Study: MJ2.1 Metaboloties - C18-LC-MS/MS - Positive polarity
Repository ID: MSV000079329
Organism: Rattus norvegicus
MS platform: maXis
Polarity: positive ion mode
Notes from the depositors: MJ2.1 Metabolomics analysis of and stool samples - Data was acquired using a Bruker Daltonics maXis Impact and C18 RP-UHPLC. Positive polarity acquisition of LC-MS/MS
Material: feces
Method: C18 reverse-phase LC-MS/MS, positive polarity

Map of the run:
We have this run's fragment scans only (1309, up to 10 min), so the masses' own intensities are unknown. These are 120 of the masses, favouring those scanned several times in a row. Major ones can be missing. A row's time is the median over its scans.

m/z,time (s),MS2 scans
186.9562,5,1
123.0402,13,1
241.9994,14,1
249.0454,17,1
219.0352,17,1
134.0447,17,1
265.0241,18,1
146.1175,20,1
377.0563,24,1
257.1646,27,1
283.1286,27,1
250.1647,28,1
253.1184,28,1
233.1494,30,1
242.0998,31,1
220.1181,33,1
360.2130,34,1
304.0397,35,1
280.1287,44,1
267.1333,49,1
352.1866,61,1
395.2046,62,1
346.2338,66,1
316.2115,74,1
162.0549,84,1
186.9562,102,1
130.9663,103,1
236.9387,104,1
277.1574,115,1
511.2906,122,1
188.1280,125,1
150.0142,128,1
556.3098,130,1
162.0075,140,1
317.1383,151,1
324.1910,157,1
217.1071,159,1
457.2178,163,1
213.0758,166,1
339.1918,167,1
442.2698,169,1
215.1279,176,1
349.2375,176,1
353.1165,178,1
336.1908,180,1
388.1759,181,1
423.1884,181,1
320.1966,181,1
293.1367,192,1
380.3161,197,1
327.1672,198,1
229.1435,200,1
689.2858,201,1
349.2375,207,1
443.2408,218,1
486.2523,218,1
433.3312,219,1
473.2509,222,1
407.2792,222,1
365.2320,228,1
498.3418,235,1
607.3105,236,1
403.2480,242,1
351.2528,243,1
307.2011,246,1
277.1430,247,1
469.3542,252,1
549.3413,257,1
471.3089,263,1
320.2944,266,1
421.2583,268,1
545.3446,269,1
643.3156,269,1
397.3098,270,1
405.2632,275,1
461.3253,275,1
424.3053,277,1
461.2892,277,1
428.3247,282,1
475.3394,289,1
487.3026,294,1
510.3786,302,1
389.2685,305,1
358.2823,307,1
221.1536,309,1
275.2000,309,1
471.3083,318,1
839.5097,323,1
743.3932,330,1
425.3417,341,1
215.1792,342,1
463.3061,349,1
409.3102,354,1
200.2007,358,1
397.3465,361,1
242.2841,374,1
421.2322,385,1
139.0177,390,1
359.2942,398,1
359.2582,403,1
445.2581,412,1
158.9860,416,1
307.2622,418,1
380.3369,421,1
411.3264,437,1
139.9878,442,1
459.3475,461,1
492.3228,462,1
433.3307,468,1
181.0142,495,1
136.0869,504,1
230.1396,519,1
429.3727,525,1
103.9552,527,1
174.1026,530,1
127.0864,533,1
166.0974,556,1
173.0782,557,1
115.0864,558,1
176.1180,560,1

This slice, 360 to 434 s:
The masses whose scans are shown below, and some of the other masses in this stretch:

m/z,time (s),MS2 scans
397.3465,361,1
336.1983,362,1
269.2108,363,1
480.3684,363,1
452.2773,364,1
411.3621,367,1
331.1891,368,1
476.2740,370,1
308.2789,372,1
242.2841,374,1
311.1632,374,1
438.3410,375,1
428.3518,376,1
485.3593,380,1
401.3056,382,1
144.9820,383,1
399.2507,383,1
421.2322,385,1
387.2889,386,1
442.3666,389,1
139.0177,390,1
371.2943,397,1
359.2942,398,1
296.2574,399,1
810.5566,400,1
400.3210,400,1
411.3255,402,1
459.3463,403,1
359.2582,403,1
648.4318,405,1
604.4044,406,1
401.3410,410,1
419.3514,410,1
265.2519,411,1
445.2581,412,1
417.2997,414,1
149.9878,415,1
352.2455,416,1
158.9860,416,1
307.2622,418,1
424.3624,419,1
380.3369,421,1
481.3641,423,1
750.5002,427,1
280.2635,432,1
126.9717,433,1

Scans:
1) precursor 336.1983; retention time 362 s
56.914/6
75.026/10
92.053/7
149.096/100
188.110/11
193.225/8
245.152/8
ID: C19H30NO2S+; most likely C19H29NO2S as [M+H]+. No structure assigned.

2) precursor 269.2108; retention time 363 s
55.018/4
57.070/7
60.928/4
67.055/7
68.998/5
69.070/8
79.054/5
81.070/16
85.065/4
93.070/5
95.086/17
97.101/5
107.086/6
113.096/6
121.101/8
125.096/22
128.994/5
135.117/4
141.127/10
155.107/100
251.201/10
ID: Assigned product ions: 155.107 C9H15O2+, 125.096 C8H13O+. Tentative composition C16H29O3+.

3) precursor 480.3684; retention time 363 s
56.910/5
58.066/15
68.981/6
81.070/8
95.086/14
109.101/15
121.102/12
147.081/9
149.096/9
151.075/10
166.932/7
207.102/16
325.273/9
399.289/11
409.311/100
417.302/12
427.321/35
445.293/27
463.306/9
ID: C28H50NO5+; most likely C28H46O5 as [M+NH4]+. No structure assigned.

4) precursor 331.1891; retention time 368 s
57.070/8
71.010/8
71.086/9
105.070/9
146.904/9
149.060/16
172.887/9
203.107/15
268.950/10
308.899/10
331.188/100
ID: Tentative composition C18H28NaO4+. This ion alone may not settle the call.

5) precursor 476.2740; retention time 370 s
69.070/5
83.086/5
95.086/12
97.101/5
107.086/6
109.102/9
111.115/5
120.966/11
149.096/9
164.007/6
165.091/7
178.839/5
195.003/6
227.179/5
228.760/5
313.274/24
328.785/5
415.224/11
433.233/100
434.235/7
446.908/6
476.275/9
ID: Fragment formulas: 433.233 C19H39NaO7P+, 415.224 C19H37NaO6P+, 313.274 C19H37O3+, 95.086 C7H11+. Level 3: C21H44NO7P | [M+Na]+ | LPE 16:0 or isomer.

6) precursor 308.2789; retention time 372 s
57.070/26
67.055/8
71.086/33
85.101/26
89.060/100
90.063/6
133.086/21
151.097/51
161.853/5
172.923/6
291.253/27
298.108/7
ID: Fragment formulas: 291.253 C16H35O4+, 151.097 C6H15O4+, 71.086 C5H11+. C16H38NO4+; most likely C16H34O4 as [M+NH4]+. No structure assigned. Likely class: Organooxygen compounds.
Possible structures for C16H34O4 [M+NH4]+ (probability): 0.49 2-[2-(2-decoxyethoxy)ethoxy]ethanol, CCCCCCCCCCOCCOCCOCCO; 0.14 2-[2-[2-(8-methylnonoxy)ethoxy]ethoxy]ethanol, CC(C)CCCCCCCOCCOCCOCCO; 0.06 2-[2-[2-(3-methylnonoxy)ethoxy]ethoxy]ethanol, CCCCCCC(C)CCOCCOCCOCCO; 0.04 2-[2-[2-(7-methylnonoxy)ethoxy]ethoxy]ethanol, CCC(C)CCCCCCOCCOCCOCCO; 0.27 not listed

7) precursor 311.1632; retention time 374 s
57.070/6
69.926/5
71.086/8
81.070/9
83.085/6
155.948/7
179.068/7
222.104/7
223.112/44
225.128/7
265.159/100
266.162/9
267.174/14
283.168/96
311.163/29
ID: Assigned ions: 267.174 C19H23O+, 265.159 C19H21O+, 225.128 C16H17O+, 223.112 C16H15O+, 81.070 C6H9+, 71.086 C5H11+. Composition C20H23O3+; not identified further.

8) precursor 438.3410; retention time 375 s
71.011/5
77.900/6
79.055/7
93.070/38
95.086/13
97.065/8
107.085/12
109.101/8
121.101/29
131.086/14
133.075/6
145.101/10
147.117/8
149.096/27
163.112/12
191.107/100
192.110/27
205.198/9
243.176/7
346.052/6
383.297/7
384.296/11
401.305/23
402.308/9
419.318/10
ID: Fragments with one fitting formula: 149.096 C10H13O+, 131.086 C10H11+, 121.101 C9H13+, 95.086 C7H11+, 93.070 C7H9+.

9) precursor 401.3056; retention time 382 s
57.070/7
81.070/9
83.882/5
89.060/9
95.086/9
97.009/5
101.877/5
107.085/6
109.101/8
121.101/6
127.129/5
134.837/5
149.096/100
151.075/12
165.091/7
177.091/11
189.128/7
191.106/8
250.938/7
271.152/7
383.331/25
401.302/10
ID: Fragment formulas: 151.075 C9H11O2+, 149.096 C10H13O+. Tentative composition C26H41O3+.
Possible structures (probability): 0.09 Maxacalcitol, C=C1C(=CC=C2CCCC3(C)C2CCC3C(C)OCCC(C)(C)O)CC(O)CC1O as [M+H-H2O]+; 0.05 CCOC(=O)C(=O)CC(C)C1CCC2C3CCC4=CCCCC4(C)C3CCC12C as [M+H]+; 0.03 COC(=O)C(=O)CC(C)C1CCC2C3CC=C4CC(C)CCC4(C)C3CCC12C as [M+H]+; 0.83 not listed

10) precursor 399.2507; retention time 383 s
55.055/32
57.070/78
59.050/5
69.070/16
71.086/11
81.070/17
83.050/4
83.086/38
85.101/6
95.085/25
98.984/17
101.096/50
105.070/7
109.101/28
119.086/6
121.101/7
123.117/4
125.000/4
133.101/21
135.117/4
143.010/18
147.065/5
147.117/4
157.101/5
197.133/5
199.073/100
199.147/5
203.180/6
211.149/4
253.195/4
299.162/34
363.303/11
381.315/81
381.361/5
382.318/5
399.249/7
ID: Assigned product ions: 299.162 C12H28O6P+, 199.073 C6H16O5P+, 101.096 C6H13O+, 83.086 C6H11+, 57.070 C4H9+, 55.055 C4H7+. Tentatively Tri(butoxyethyl)phosphate, CCCCOCCOP(=O)(OCCOCCCC)OCCOCCCC (C18H39O7P, [M+H]+).
Possible structures for C18H39O7P [M+H]+ (probability): 0.66 Tri(butoxyethyl)phosphate, CCCCOCCOP(=O)(OCCOCCCC)OCCOCCCC; 0.03 tris[2-(2-methylpropoxy)ethyl] phosphate, CC(C)COCCOP(=O)(OCCOCC(C)C)OCCOCC(C)C; 0.03 tris(2-butan-2-yloxyethyl) phosphate, CCC(C)OCCOP(=O)(OCCOC(C)CC)OCCOC(C)CC; 0.28 not listed

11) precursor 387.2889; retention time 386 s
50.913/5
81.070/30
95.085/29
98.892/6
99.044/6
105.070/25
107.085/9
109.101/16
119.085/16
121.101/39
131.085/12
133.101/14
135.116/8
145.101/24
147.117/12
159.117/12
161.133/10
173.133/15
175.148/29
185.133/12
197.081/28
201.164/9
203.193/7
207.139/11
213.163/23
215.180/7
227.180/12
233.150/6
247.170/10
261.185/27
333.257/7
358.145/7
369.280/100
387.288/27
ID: Composition C25H39O3+; not identified further. Likely class: Steroids and steroid derivatives.

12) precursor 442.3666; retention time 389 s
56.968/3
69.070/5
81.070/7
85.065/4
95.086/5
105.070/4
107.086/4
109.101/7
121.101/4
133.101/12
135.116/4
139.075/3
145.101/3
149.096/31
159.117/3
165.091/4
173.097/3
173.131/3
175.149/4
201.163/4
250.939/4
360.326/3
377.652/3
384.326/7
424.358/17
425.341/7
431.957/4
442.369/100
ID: Fragments: 424.358 C29H46NO+, 149.096 C10H13O+, 133.101 C10H13+, 81.070 C6H9+. Tentative composition C29H48NO2+.

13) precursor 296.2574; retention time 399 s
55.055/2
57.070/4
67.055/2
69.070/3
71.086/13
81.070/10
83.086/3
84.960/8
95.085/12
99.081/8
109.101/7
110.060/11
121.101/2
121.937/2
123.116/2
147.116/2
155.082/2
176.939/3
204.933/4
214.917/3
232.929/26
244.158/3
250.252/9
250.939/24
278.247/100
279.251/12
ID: Fragment formulas: 278.247 C18H32NO+, 110.060 C6H8NO+, 95.085 C7H11+, 71.086 C5H11+. Composition C18H34NO2+; not identified further.

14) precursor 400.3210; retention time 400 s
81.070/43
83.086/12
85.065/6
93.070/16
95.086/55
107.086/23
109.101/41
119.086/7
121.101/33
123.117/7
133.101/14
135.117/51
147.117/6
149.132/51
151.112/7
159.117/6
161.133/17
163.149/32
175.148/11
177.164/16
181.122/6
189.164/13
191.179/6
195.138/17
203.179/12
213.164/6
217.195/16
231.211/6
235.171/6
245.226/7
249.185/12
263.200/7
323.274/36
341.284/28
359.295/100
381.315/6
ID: Peaks explained: 359.295 C24H39O2+, 95.086 C7H11+. Composition C26H42NO2+; not identified further.

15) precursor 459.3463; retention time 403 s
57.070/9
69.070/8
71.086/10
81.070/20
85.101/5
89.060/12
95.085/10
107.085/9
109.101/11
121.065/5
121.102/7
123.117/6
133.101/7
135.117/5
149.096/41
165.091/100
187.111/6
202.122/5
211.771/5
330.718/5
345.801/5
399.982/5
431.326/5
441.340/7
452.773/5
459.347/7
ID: Fragment formulas: 165.091 C10H13O2+, 149.096 C10H13O+, 81.070 C6H9+. C29H47O4+; most likely C29H46O4 as [M+H]+. No structure assigned.
Possible structures for C29H46O4 [M+H]+ (probability): 0.09 Cc1c(C)c2c(c(C=O)c1O)CCC(C)(C(=O)CCC(C)CCCC(C)CCCC(C)C)O2; 0.06 CC(=CCCC(C)=CCCC(C)=CCCC(C)(O)CCc1c(C)c(O)c(C)c(C)c1O)CO; 0.05 CC(=CCCC(C)CCCC(C)CCCC1(C)CCc2c(C)c(O)c(C)c(C)c2O1)C(=O)O (in silico); 0.80 not listed

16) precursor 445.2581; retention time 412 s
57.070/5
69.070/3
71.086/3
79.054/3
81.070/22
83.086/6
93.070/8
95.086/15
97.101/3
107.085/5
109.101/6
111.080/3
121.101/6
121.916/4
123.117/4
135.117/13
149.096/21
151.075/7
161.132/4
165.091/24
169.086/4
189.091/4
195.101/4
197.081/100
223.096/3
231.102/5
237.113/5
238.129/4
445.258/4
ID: Peaks explained: 197.081 C10H13O4+, 165.091 C10H13O2+, 149.096 C10H13O+, 81.070 C6H9+. Tentative composition C26H37O6+.

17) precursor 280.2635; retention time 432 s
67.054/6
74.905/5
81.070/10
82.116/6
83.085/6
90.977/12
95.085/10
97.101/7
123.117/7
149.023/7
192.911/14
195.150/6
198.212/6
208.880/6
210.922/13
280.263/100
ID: Fragments: 123.117 C9H15+, 97.101 C7H13+, 95.085 C7H11+, 83.085 C6H11+, 81.070 C6H9+, 67.054 C5H7+. Tentative composition C18H34NO+.

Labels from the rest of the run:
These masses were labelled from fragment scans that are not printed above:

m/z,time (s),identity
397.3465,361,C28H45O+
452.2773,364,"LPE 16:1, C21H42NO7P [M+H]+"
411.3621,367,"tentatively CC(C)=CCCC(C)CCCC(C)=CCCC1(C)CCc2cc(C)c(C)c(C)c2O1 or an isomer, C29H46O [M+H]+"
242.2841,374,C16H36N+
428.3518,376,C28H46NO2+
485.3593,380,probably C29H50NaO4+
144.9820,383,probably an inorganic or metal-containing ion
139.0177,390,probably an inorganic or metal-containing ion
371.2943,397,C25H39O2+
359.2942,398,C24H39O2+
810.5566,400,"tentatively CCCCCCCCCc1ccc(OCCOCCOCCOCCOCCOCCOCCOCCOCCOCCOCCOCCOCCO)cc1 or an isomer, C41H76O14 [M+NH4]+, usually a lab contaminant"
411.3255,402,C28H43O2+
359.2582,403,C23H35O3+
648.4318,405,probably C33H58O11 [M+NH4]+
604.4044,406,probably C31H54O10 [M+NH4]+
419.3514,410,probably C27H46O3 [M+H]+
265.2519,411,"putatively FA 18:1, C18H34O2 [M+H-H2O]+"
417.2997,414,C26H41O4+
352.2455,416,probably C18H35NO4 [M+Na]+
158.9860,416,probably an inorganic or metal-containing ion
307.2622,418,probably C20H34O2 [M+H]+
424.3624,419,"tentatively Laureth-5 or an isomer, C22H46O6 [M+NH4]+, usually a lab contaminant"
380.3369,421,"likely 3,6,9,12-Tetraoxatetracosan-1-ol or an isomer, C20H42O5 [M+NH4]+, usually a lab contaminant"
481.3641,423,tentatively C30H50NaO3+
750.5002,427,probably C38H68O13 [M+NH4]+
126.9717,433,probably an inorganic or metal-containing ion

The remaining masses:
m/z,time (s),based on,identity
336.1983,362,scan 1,probably C19H29NO2S [M+H]+
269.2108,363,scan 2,tentatively C16H29O3+
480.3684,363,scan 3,probably C28H46O5 [M+NH4]+
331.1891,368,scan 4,tentatively C18H28NaO4+
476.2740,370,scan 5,"tentatively LPE 16:0 or an isomer, C21H44NO7P [M+Na]+"
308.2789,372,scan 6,probably C16H34O4 [M+NH4]+
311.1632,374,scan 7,C20H23O3+
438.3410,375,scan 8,unknown
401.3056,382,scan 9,tentatively C26H41O3+
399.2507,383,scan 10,"tentatively Tri(butoxyethyl)phosphate, C18H39O7P [M+H]+, usually a lab contaminant"
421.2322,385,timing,"probably [M+Na]+ of the molecule that gives 399.2507 (tentatively Tri(butoxyethyl)phosphate), usually a lab contaminant"
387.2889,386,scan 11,C25H39O3+
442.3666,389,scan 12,tentatively C29H48NO2+
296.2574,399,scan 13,C18H34NO2+
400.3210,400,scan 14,C26H42NO2+
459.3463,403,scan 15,probably C29H46O4 [M+H]+
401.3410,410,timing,probably [M+H-H2O]+ of the molecule that gives 419.3514 (C27H46O3)
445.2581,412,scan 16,tentatively C26H37O6+
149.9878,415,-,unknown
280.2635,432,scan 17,tentatively C18H34NO+

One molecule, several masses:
- At 383 s, 2 masses probably come from one molecule, tentatively Tri(butoxyethyl)phosphate (C18H39O7P), usually a lab contaminant: 399.2507 [M+H]+ and 421.2322 [M+Na]+.
- At 410 s, 2 masses probably come from one molecule, C27H46O3: 419.3514 [M+H]+ and 401.3410 [M+H-H2O]+.